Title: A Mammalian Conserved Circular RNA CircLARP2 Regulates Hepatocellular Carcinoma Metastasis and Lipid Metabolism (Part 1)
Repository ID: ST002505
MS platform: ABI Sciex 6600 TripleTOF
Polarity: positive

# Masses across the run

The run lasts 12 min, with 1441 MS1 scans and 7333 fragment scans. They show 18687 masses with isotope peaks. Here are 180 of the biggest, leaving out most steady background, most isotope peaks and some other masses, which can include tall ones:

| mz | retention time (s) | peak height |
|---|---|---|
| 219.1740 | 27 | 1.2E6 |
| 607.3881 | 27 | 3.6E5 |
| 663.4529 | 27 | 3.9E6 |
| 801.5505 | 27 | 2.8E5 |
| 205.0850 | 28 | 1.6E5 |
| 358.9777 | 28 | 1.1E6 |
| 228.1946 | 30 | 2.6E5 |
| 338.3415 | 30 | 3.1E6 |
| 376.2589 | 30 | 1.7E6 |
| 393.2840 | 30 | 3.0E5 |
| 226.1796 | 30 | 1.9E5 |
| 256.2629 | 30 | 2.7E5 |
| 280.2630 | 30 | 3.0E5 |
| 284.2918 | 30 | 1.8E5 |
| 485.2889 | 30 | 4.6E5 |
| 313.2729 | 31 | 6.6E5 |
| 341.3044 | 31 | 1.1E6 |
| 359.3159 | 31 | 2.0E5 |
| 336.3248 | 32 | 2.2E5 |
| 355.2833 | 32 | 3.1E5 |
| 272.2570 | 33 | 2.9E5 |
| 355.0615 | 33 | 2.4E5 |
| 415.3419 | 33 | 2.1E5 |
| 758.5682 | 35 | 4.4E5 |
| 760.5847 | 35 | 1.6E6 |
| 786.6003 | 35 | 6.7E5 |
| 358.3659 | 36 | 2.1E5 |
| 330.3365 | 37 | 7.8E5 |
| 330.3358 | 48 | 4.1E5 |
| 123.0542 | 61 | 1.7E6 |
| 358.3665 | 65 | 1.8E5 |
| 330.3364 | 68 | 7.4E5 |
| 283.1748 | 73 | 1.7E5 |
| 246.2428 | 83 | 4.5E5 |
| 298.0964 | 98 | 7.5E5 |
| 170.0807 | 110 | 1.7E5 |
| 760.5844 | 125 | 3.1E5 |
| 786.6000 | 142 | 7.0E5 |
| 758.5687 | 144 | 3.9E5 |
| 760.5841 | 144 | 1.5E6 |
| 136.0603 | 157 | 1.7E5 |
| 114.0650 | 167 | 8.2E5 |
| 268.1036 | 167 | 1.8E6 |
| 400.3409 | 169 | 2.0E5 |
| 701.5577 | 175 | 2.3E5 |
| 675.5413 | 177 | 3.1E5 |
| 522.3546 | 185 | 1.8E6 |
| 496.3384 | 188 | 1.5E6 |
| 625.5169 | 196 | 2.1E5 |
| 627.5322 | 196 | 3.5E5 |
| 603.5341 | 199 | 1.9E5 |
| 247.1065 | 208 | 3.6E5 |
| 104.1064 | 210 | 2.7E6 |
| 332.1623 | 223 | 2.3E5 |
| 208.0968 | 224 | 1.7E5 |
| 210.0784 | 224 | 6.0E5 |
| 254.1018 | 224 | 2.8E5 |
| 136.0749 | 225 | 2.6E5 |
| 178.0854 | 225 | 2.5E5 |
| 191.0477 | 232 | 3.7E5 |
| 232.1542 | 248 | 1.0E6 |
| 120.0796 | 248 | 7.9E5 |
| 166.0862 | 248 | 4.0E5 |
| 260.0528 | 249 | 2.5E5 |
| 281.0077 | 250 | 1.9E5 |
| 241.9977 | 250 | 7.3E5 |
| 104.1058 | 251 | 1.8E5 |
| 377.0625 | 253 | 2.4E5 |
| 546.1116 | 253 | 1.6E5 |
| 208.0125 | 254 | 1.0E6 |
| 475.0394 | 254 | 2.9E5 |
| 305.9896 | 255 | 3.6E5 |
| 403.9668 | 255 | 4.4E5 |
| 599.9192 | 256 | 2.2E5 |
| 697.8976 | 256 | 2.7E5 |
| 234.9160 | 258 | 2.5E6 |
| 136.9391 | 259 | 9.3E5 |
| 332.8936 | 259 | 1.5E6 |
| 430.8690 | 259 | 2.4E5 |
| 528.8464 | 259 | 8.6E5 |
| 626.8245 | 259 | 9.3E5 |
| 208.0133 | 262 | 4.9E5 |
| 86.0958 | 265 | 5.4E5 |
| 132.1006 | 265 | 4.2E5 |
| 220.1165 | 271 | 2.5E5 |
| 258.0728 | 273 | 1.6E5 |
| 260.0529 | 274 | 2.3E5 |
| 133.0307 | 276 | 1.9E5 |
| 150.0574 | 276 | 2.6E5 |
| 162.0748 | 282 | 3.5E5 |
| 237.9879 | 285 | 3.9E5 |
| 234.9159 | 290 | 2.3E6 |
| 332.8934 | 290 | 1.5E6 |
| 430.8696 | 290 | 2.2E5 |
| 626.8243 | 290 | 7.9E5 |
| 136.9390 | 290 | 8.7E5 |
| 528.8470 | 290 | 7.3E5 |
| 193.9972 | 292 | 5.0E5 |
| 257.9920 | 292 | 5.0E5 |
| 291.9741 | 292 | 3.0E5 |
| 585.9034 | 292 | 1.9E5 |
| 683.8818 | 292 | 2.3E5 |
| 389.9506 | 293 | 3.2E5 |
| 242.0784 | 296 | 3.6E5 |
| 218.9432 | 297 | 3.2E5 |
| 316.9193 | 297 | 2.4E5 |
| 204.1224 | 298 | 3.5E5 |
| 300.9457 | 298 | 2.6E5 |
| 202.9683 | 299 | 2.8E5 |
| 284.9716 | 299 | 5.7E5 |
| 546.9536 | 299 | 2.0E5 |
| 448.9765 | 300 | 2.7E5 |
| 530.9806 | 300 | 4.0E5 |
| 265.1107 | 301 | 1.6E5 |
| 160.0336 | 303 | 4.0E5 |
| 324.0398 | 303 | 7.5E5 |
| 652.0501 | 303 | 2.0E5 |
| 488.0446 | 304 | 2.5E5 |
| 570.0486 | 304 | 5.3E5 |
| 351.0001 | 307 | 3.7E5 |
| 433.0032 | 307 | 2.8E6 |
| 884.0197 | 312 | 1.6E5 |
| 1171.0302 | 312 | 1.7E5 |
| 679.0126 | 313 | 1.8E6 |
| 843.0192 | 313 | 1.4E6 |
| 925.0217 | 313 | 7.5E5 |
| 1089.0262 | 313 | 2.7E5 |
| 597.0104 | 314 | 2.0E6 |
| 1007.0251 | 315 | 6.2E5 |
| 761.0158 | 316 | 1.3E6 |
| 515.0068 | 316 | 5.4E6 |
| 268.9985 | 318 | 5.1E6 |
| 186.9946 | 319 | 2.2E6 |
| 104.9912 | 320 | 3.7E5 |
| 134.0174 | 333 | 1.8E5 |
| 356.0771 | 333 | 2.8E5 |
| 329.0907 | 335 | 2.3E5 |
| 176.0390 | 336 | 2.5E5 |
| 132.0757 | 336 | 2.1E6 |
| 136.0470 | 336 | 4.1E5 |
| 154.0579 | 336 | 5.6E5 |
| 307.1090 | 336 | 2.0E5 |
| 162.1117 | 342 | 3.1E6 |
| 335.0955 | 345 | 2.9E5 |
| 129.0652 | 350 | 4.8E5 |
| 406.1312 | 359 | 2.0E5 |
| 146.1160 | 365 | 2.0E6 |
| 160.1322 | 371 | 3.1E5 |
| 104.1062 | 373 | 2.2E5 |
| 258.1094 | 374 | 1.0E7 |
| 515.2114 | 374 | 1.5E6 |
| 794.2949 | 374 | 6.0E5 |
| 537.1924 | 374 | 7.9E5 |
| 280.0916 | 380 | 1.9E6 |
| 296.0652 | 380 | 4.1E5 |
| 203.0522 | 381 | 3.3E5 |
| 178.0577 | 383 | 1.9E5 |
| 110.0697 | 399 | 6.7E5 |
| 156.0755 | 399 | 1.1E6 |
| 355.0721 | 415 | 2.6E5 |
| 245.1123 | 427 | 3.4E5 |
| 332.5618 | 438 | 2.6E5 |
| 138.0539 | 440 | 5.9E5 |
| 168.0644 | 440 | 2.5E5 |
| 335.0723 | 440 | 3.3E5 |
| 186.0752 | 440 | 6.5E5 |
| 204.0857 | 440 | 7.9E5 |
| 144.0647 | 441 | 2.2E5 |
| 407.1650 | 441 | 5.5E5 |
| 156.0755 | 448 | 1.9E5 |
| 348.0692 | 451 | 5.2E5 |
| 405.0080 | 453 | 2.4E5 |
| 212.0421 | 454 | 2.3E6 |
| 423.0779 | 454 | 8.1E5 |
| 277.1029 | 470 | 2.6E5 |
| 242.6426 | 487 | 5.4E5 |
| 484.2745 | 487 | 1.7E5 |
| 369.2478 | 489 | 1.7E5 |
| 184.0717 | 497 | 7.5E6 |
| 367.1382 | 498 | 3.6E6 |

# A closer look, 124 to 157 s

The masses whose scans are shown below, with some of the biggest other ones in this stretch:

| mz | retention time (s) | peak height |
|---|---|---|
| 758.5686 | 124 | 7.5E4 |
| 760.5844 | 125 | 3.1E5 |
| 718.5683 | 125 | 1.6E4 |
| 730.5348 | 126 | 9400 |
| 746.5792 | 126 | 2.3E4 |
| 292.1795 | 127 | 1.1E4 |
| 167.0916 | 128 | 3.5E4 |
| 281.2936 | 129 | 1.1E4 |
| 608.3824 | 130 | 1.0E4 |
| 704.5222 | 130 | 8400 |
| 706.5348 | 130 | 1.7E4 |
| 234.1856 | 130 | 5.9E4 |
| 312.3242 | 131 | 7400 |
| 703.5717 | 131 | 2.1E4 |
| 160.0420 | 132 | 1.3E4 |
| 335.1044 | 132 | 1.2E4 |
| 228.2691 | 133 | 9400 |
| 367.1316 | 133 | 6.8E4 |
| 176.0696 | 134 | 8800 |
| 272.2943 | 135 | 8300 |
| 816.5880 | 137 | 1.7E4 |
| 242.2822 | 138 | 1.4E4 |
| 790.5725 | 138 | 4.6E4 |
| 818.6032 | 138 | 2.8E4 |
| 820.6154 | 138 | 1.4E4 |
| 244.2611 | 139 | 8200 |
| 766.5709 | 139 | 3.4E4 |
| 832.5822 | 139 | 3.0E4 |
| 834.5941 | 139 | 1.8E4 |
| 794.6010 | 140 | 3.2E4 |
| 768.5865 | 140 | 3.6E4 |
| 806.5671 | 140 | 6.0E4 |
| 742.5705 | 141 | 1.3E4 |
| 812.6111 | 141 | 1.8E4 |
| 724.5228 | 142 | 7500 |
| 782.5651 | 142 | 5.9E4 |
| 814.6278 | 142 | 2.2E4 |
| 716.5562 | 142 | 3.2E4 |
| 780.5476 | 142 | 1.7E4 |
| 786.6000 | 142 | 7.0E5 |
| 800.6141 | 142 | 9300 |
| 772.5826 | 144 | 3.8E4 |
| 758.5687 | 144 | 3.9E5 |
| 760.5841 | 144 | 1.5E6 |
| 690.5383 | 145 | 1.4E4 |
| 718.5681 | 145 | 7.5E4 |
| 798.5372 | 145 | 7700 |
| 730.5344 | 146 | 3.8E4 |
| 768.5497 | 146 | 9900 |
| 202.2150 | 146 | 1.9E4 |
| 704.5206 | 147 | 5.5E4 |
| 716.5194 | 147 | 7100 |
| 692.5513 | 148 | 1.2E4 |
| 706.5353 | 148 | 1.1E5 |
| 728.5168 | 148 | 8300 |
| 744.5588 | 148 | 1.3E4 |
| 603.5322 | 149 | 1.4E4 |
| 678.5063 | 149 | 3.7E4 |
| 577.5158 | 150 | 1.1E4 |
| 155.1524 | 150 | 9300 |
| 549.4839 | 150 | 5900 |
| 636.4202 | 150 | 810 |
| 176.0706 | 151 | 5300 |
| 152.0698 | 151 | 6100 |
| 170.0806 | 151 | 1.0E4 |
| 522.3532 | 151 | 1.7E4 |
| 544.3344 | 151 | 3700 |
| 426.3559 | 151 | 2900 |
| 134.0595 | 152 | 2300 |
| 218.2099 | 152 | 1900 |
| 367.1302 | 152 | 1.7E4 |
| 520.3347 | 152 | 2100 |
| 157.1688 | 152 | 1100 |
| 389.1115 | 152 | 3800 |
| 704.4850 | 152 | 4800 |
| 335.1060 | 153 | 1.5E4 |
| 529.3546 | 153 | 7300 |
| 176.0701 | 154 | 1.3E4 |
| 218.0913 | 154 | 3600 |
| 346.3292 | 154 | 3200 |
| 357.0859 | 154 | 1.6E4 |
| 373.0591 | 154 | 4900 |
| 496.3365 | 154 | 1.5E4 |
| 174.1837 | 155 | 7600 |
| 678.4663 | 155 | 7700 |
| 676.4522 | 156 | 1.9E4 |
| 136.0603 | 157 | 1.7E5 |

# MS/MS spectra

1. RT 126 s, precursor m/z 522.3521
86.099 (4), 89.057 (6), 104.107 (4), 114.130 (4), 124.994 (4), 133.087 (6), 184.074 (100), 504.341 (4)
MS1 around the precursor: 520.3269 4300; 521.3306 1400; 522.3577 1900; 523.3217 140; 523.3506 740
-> Lipid: LPC 18:1 (C26H52NO7P, [M+H]+). The chain is known only by its carbons and double bonds.
Fragment ions:
  104.107 C5H14NO+
  504.341 C26H51NO6P+ loss of H2O

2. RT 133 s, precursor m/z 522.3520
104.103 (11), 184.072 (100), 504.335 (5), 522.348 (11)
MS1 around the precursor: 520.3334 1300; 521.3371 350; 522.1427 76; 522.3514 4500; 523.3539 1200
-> Ion formula C26H53NO7P+; adduct and structure open. Estimated probability 0.98. Class: Glycerophospholipids. This scan alone may not settle the call.
Fragment ions:
  184.072 C5H15NO4P+

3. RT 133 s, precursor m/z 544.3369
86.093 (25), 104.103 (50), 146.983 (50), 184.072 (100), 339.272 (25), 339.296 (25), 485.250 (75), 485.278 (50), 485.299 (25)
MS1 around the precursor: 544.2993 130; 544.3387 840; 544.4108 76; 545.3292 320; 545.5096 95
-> Elutes with scan 1, and the two masses fit one molecule, C26H52NO7P, as [M+H]+ there and [M+Na]+ here. Without that clue: Best ion formula, uncertain: C28H51NO7P+. This scan alone may not settle the call.

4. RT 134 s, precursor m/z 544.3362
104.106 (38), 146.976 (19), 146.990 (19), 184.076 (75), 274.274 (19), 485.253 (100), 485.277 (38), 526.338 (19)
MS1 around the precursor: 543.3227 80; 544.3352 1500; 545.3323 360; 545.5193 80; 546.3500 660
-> Appears at about the same time as scan 1, and together they fit one molecule, C26H52NO7P, as [M+H]+ there and [M+Na]+ here. The ion is then C26H52NNaO7P+.

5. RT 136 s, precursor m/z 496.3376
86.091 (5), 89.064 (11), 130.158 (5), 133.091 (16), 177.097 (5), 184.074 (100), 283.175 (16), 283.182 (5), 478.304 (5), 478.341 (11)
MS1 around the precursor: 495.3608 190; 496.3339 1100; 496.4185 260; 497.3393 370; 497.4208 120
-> Ion formula C24H51NO7P+; adduct and structure open. Estimated probability 1.00.
Fragment ions:
  130.158 C8H20N+

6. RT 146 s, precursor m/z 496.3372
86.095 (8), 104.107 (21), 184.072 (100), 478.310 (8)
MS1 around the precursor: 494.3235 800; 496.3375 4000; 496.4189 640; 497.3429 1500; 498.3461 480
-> [M+H]+ of LPC 16:0, C24H50NO7P (rule-based lipid annotation). Branching and the place of the chain on the backbone are not determined.
Fragment ions:
  104.107 C5H14NO+
  184.072 C5H15NO4P+

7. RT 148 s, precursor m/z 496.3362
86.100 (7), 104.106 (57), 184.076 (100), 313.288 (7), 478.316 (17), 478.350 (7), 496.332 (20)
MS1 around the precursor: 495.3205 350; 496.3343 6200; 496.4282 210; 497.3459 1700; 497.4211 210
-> Ion formula C24H51NO7P+; adduct and structure open. Estimated probability 1.00.
Fragment ions:
  104.106 C5H14NO+
  184.076 C12H10NO+
  313.288 C23H37+

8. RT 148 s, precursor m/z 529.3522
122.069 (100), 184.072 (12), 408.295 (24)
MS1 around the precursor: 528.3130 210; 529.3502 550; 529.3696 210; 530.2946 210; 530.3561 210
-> Best ion formula, uncertain: C30H49N4O2S+. This scan alone may not settle the call. Much of the strong signal is not assigned to this ion.

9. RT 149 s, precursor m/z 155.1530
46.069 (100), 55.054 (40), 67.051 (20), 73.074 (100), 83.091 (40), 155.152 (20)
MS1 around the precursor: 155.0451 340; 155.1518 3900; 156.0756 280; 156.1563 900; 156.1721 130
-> Best ion formula, uncertain: C9H19N2+. This scan alone may not settle the call. Much of the strong signal is not assigned to this ion.

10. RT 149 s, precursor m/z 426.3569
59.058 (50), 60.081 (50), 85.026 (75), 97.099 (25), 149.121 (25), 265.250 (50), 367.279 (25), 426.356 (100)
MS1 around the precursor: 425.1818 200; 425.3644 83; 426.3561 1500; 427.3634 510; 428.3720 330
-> Ion formula C25H48NO4+; adduct and structure open.

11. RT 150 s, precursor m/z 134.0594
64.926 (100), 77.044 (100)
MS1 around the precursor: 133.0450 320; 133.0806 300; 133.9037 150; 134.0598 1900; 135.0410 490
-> Best ion formula, uncertain: C8H8NO+. Another ion of the same compound would help confirm this. Much of the strong signal is not assigned to this ion.

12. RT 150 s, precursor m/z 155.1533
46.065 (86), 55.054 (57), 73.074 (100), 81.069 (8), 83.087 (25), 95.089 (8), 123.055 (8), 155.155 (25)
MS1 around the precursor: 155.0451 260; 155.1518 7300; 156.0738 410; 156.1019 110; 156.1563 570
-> Likely formula C9H18N2 ([M+H]+, ion C9H19N2+). Estimated probability 0.98.
Fragment ions:
  46.065 C2H8N+
  55.054 C4H7+
  81.069 C6H9+ loss of C3H10N2
  155.155 precursor
Candidates for C9H18N2 [M+H]+, with the chance of each:
  N'-cyclohexyl-N,N-dimethylmethanimidamide, CN(C)C=NC1CCCCC1 0.46
  other 0.54

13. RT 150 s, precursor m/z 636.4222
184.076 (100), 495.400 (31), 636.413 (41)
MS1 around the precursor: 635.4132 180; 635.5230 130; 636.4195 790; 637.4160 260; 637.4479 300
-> Ion formula C32H63NO9P+; adduct and structure open. This scan alone may not settle the call. Estimated probability 0.98.
Fragment ions:
  184.076 C12H10NO+

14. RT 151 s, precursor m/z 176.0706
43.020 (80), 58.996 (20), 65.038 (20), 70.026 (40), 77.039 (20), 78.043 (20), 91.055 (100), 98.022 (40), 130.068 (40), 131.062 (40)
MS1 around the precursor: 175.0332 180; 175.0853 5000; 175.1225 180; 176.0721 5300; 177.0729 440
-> Best ion formula, uncertain: C10H10NO2+. This scan alone may not settle the call. Much of the strong signal is not assigned to this ion.

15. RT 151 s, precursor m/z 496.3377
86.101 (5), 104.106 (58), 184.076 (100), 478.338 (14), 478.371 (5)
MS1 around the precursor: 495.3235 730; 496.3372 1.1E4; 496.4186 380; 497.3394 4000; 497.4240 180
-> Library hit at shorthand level: LPC 16:0 | C24H51NO7P | [M]+.
Fragment ions:
  104.106 C5H14NO+
  184.076 C12H10NO+

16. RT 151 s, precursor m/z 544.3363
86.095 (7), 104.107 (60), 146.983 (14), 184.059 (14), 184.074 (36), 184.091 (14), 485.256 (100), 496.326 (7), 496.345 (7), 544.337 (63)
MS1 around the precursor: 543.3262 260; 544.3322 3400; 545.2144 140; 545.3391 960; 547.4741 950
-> This mass peaks at the same time as that of scan 1, and the two masses fit one molecule, C26H52NO7P, as [M+H]+ there and [M+Na]+ here. Without that clue: Best ion formula, uncertain: C28H51NO7P+. Estimated probability 0.80.
Fragment ions:
  104.107 C5H14NO+
  146.983 C4H4O4P+
  184.059 C8H10NO4+
  544.337 precursor

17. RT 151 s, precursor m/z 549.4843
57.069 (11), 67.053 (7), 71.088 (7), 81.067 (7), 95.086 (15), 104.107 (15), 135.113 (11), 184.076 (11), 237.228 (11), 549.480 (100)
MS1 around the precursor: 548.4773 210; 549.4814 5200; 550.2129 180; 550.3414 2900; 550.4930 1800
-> By mass alone: 104.107 C5H14NO+, 95.086 C7H11+, 57.069 C4H9+. Possible markers: 104.107 (choline).

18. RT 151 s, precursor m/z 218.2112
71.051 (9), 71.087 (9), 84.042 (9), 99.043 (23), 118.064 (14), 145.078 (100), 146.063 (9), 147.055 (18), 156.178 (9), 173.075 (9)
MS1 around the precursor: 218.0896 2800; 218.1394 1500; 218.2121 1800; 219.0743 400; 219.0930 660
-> Best ion formula, uncertain: C12H28NO2+. This spectrum alone may not be enough to confirm it. Much of the strong signal is not assigned to this ion. The spectrum may be mixed.

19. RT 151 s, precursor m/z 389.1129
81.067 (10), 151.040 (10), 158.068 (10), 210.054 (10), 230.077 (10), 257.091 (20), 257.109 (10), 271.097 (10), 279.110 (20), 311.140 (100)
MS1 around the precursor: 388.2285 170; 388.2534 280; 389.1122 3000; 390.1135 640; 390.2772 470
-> Ion formula C17H22N2NaO5S+; adduct and structure open.

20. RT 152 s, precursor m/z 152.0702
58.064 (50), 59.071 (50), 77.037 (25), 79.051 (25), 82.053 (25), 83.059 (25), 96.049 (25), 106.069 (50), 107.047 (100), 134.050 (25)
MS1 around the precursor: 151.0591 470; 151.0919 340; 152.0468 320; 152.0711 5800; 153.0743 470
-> Best ion formula, uncertain: C8H10NO2+. Much of the strong signal is not assigned to this ion.

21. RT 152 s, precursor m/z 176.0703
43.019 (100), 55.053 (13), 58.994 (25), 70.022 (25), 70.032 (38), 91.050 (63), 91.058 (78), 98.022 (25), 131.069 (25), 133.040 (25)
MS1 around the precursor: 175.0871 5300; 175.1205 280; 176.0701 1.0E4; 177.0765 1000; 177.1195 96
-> Ion formula C10H10NO2+; adduct and structure open. This scan alone may not settle the call. Much of the strong signal is not assigned to this ion.

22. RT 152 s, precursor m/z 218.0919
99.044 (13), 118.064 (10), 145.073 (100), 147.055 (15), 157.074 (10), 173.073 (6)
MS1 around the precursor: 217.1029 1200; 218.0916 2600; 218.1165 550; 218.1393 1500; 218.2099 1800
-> Best ion formula, uncertain: C11H12N3O2+. This spectrum alone may not be enough to confirm it. Much of the strong signal is not assigned to this ion. The spectrum may be mixed.

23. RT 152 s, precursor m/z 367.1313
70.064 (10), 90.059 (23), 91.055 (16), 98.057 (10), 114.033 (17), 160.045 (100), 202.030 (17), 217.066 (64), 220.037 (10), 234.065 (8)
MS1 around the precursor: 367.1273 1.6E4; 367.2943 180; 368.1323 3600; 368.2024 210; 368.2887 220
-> Likely formula C17H22N2O5S ([M+H]+, ion C17H23N2O5S+). This scan alone may not settle the call. Estimated probability 0.74.
Fragment ions:
  70.064 C4H8N+
  91.055 C7H7+
Candidates for C17H22N2O5S [M+H]+, with the chance of each:
  COC(=O)C(NC(=O)Cc1ccccc1)C1NC(C(=O)O)C(C)(C)S1 0.34
  other 0.66

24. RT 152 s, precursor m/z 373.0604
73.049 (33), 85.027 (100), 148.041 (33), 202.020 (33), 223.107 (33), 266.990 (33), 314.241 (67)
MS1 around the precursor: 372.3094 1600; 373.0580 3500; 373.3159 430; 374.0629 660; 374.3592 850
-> Likely Penicillin G, CC1(C)SC2C(NC(=O)Cc3ccccc3)C(=O)N2C1C(=O)O or a close isomer (C16H18N2O4S, [M+K]+). Estimated probability 0.83. Class: Peptidomimetics. Another ion of the same compound would help confirm this.
Fragment ions:
  85.027 C4H5O2+
  148.041 C5H10NO2S+
  223.107 C11H15N2O3+

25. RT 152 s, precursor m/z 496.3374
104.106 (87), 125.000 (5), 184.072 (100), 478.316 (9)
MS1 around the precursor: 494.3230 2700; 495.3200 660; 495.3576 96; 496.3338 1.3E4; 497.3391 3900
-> [M+H]+ of LPC 16:0, C24H50NO7P (rule-based lipid annotation).
Fragment ions:
  104.106 C5H14NO+
  125.000 C2H6O4P+
  184.072 C5H15NO4P+

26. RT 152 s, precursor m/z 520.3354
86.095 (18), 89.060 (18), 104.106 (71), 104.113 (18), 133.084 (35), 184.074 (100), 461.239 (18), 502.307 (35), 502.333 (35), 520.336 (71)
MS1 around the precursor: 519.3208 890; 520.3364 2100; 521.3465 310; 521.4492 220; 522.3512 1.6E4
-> Best ion formula, uncertain: C26H51NO7P+. This spectrum alone may not be enough to confirm it. Estimated probability 0.54.
Fragment ions:
  104.106 C5H14NO+
  502.333 C26H49NO6P+ loss of H2O
  520.336 precursor

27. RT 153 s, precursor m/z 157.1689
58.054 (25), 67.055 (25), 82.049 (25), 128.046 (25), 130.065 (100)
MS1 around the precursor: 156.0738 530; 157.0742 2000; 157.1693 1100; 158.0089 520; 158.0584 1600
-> Not annotated. The spectrum may be mixed.

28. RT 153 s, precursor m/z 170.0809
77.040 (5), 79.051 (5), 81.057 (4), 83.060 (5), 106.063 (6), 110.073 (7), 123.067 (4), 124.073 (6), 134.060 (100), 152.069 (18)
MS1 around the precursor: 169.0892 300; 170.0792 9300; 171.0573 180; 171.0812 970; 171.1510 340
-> Neutral formula C8H11NO3 ([M+H]+); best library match pyridoxine, SMILES Cc1ncc(CO)c(CO)c1O.
Fragment ions:
  134.060 C8H8NO+ loss of 2 H2O
  152.069 C8H10NO2+ loss of H2O

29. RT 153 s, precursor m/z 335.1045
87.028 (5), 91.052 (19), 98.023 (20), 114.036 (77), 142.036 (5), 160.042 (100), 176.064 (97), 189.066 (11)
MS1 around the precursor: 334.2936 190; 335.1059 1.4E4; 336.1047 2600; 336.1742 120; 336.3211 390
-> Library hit: Penicillin G; C16H18N2O4S; [M+H]+; CC1(C)SC2C(N=C(O)Cc3ccccc3)C(=O)N2C1C(=O)O. Stereochemistry is not determined.
Fragment ions:
  98.023 C4H4NO2+
  160.042 C6H10NO2S+
  189.066 C10H9N2O2+

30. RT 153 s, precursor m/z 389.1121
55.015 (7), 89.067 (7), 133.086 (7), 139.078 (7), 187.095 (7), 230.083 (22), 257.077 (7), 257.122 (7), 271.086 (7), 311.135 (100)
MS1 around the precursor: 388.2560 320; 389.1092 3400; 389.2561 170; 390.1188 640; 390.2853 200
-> Elutes with scan 23, and together they fit one molecule, C17H22N2O5S, as [M+H]+ there and [M+Na]+ here. Tentatively COC(=O)C(NC(=O)Cc1ccccc1)C1NC(C(=O)O)C(C)(C)S1 (C17H22N2O5S, [M+Na]+). This scan alone may not settle the call. Estimated probability 0.65.
Fragment ions:
  55.015 CH4NaO+
  257.077 C13H14NaO4+
  311.135 C16H20N2NaO3+ loss of CH2O2S
Candidates for C17H22N2O5S [M+Na]+, with the chance of each:
  COC(=O)C(NC(=O)Cc1ccccc1)C1NC(C(=O)O)C(C)(C)S1 0.65
  other 0.35

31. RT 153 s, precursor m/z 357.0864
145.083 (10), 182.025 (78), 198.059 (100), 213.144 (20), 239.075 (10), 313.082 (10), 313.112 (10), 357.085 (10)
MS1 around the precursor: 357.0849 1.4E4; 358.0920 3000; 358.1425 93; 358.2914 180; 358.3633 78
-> Comes out with scan 24, and the two masses fit one molecule, C16H18N2O4S, as [M+K]+ there and [M+Na]+ here. Tentatively Penicillin G, CC1(C)SC2C(NC(=O)Cc3ccccc3)C(=O)N2C1C(=O)O or a related isomer (C16H18N2O4S, [M+Na]+). This scan alone may not settle the call. Estimated probability 0.69.
Fragment ions:
  198.059 C9H12NO2S+
  239.075 C12H15O3S+
  357.085 precursor

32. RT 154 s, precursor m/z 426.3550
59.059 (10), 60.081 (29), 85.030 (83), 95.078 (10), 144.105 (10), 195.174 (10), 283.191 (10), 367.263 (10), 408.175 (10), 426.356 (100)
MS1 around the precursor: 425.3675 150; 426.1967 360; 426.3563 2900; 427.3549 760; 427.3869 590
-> Ion formula C25H48NO4+; adduct and structure open. This scan alone may not settle the call.

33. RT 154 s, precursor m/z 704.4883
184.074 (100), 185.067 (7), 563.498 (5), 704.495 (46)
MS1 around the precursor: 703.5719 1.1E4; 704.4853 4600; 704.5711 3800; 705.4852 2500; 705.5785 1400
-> Ranked ion formulas (unconfirmed): C37H71NO9P+ 0.12.

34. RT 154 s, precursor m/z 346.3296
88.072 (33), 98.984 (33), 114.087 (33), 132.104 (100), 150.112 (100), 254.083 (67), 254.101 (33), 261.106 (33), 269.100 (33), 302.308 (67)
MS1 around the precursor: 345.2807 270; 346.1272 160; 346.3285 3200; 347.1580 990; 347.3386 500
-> Best ion formula, uncertain: C20H44NO3+. This scan alone may not settle the call.

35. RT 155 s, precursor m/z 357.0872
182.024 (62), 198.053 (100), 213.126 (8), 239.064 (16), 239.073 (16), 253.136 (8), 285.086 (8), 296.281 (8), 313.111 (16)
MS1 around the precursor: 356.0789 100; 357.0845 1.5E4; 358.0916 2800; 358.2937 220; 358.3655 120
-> Elutes with scan 24, and the two masses fit one molecule, C16H18N2O4S, as [M+K]+ there and [M+Na]+ here. Tentatively Penicillin G, CC1(C)SC2C(NC(=O)Cc3ccccc3)C(=O)N2C1C(=O)O or a related isomer (C16H18N2O4S, [M+Na]+). Estimated probability 0.64.
Fragment ions:
  198.053 C10H9NNaO2+
  239.064 C14H11N2S+

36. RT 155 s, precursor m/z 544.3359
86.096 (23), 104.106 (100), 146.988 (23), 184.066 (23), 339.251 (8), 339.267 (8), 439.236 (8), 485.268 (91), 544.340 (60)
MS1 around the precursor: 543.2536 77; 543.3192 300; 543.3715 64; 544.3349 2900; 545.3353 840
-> This mass peaks at the same time as that of scan 1, and the two masses fit one molecule, C26H52NO7P, as [M+H]+ there and [M+Na]+ here. From this scan alone: Probably LPC 20:4, C28H50NO7P, as [M+H]+. This scan alone may not settle the call. Estimated probability 0.74.
Fragment ions:
  86.096 C5H12N+
  104.106 C5H14NO+
  339.251 C20H35O4+
  339.267 C17H40O4P+
  485.268 C25H42O7P+ loss of C3H9N
  544.340 precursor

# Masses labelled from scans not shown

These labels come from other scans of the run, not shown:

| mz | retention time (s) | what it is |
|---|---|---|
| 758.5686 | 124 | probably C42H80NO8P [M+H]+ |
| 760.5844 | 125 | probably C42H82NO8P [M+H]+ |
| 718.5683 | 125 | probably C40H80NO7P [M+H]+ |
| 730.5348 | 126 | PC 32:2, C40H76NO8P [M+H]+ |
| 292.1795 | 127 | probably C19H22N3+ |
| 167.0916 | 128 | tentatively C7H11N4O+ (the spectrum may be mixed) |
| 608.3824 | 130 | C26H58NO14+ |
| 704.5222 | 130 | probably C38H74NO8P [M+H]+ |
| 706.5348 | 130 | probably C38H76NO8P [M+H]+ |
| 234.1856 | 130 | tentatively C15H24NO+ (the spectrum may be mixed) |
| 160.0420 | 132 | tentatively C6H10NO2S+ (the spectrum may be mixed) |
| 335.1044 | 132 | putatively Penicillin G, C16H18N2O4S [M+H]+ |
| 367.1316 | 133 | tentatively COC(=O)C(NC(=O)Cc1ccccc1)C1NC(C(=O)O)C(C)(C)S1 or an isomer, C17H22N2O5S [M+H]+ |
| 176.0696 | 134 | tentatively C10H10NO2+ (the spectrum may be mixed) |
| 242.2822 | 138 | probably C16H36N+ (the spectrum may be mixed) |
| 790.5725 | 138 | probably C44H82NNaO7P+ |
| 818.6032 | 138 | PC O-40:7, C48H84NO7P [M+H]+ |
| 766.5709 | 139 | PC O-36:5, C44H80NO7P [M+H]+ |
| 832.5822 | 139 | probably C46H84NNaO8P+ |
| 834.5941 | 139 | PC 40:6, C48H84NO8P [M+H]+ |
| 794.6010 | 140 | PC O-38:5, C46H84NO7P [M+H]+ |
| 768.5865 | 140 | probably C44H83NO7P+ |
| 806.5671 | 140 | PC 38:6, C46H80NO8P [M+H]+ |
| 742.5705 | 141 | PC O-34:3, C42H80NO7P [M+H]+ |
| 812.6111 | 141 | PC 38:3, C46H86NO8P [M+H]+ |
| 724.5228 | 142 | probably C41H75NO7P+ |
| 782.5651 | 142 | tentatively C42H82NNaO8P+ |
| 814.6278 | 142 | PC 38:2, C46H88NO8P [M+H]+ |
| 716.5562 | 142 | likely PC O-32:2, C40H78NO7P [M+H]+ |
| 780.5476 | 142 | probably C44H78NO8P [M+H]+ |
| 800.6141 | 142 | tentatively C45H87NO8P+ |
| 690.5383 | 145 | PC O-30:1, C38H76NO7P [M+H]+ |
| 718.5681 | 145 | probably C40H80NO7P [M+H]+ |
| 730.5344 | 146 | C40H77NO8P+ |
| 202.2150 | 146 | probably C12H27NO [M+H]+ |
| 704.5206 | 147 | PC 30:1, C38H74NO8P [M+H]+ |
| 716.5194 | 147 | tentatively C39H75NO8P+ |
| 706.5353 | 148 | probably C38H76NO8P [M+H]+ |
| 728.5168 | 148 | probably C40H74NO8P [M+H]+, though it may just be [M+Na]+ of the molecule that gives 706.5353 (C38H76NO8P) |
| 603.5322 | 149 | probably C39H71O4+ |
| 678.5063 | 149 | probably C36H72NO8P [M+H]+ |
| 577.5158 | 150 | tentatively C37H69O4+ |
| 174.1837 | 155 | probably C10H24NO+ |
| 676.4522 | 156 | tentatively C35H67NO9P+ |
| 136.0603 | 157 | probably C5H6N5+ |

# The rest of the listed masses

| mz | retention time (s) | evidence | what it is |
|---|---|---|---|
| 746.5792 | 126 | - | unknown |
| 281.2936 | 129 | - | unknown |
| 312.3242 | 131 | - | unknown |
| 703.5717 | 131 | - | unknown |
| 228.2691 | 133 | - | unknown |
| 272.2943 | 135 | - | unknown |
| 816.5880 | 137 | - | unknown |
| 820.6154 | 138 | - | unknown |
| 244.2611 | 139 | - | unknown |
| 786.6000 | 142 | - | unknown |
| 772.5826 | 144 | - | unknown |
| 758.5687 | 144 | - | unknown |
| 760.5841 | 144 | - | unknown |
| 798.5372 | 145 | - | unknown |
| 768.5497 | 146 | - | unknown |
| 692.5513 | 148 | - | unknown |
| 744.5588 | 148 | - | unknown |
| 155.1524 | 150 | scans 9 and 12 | probably C9H18N2 [M+H]+ |
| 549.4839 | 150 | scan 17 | unknown |
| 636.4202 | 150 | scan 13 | probably C32H63NO9P+ |
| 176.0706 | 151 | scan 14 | tentatively C10H10NO2+ (the spectrum may be mixed) |
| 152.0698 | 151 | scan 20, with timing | C8H10NO2+, probably an in-source fragment of the molecule that gives 170.0806 (putatively pyridoxine) |
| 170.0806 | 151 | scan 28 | putatively pyridoxine, C8H11NO3 [M+H]+ |
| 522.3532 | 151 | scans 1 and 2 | LPC 18:1, C26H52NO7P [M+H]+ |
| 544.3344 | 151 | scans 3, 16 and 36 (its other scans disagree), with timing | likely LPC 20:4, C28H50NO7P [M+H]+, though it may just be [M+Na]+ of the molecule that gives 522.3532 (LPC 18:1) |
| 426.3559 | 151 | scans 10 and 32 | probably C25H48NO4+ |
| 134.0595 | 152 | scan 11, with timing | C8H8NO+, probably an in-source fragment of the molecule that gives 170.0806 (putatively pyridoxine) |
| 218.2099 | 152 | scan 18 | tentatively C12H28NO2+ (the spectrum may be mixed) |
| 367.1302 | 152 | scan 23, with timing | probably [M+H]+ of the molecule that gives 389.1115 (C17H22N2O5S) |
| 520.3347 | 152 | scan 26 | tentatively C26H51NO7P+ |
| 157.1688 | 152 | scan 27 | unknown |
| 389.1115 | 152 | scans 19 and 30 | tentatively COC(=O)C(NC(=O)Cc1ccccc1)C1NC(C(=O)O)C(C)(C)S1, C17H22N2O5S [M+Na]+ |
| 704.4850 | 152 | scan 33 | unknown |
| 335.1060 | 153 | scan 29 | putatively Penicillin G, C16H18N2O4S [M+H]+ |
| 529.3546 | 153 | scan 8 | tentatively C30H49N4O2S+ (the spectrum may be mixed) |
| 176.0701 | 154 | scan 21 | probably C10H10NO2+ (the spectrum may be mixed) |
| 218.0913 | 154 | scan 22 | tentatively C11H12N3O2+ (the spectrum may be mixed) |
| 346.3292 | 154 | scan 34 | tentatively C20H44NO3+ |
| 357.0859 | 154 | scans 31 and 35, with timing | probably [M+Na]+ of the molecule that gives 335.1060 (putatively Penicillin G) |
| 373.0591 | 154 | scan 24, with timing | probably [M+K]+ of the molecule that gives 335.1060 (putatively Penicillin G) |
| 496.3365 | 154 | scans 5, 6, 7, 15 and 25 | LPC 16:0, C24H50NO7P [M+H]+ |
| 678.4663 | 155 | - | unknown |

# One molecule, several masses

- At 151 s, 3 masses probably come from one molecule, putatively pyridoxine (C8H11NO3): 170.0806 [M+H]+, 134.0595 fragment and 152.0698 fragment.
- At 152 s, 2 masses probably come from one molecule, tentatively COC(=O)C(NC(=O)Cc1ccccc1)C1NC(C(=O)O)C(C)(C)S1 (C17H22N2O5S): 389.1115 [M+Na]+ and 367.1302 [M+H]+.
- At 153 s, 3 masses probably come from one molecule, putatively Penicillin G (C16H18N2O4S): 335.1060 [M+H]+, 357.0859 [M+Na]+ and 373.0591 [M+K]+.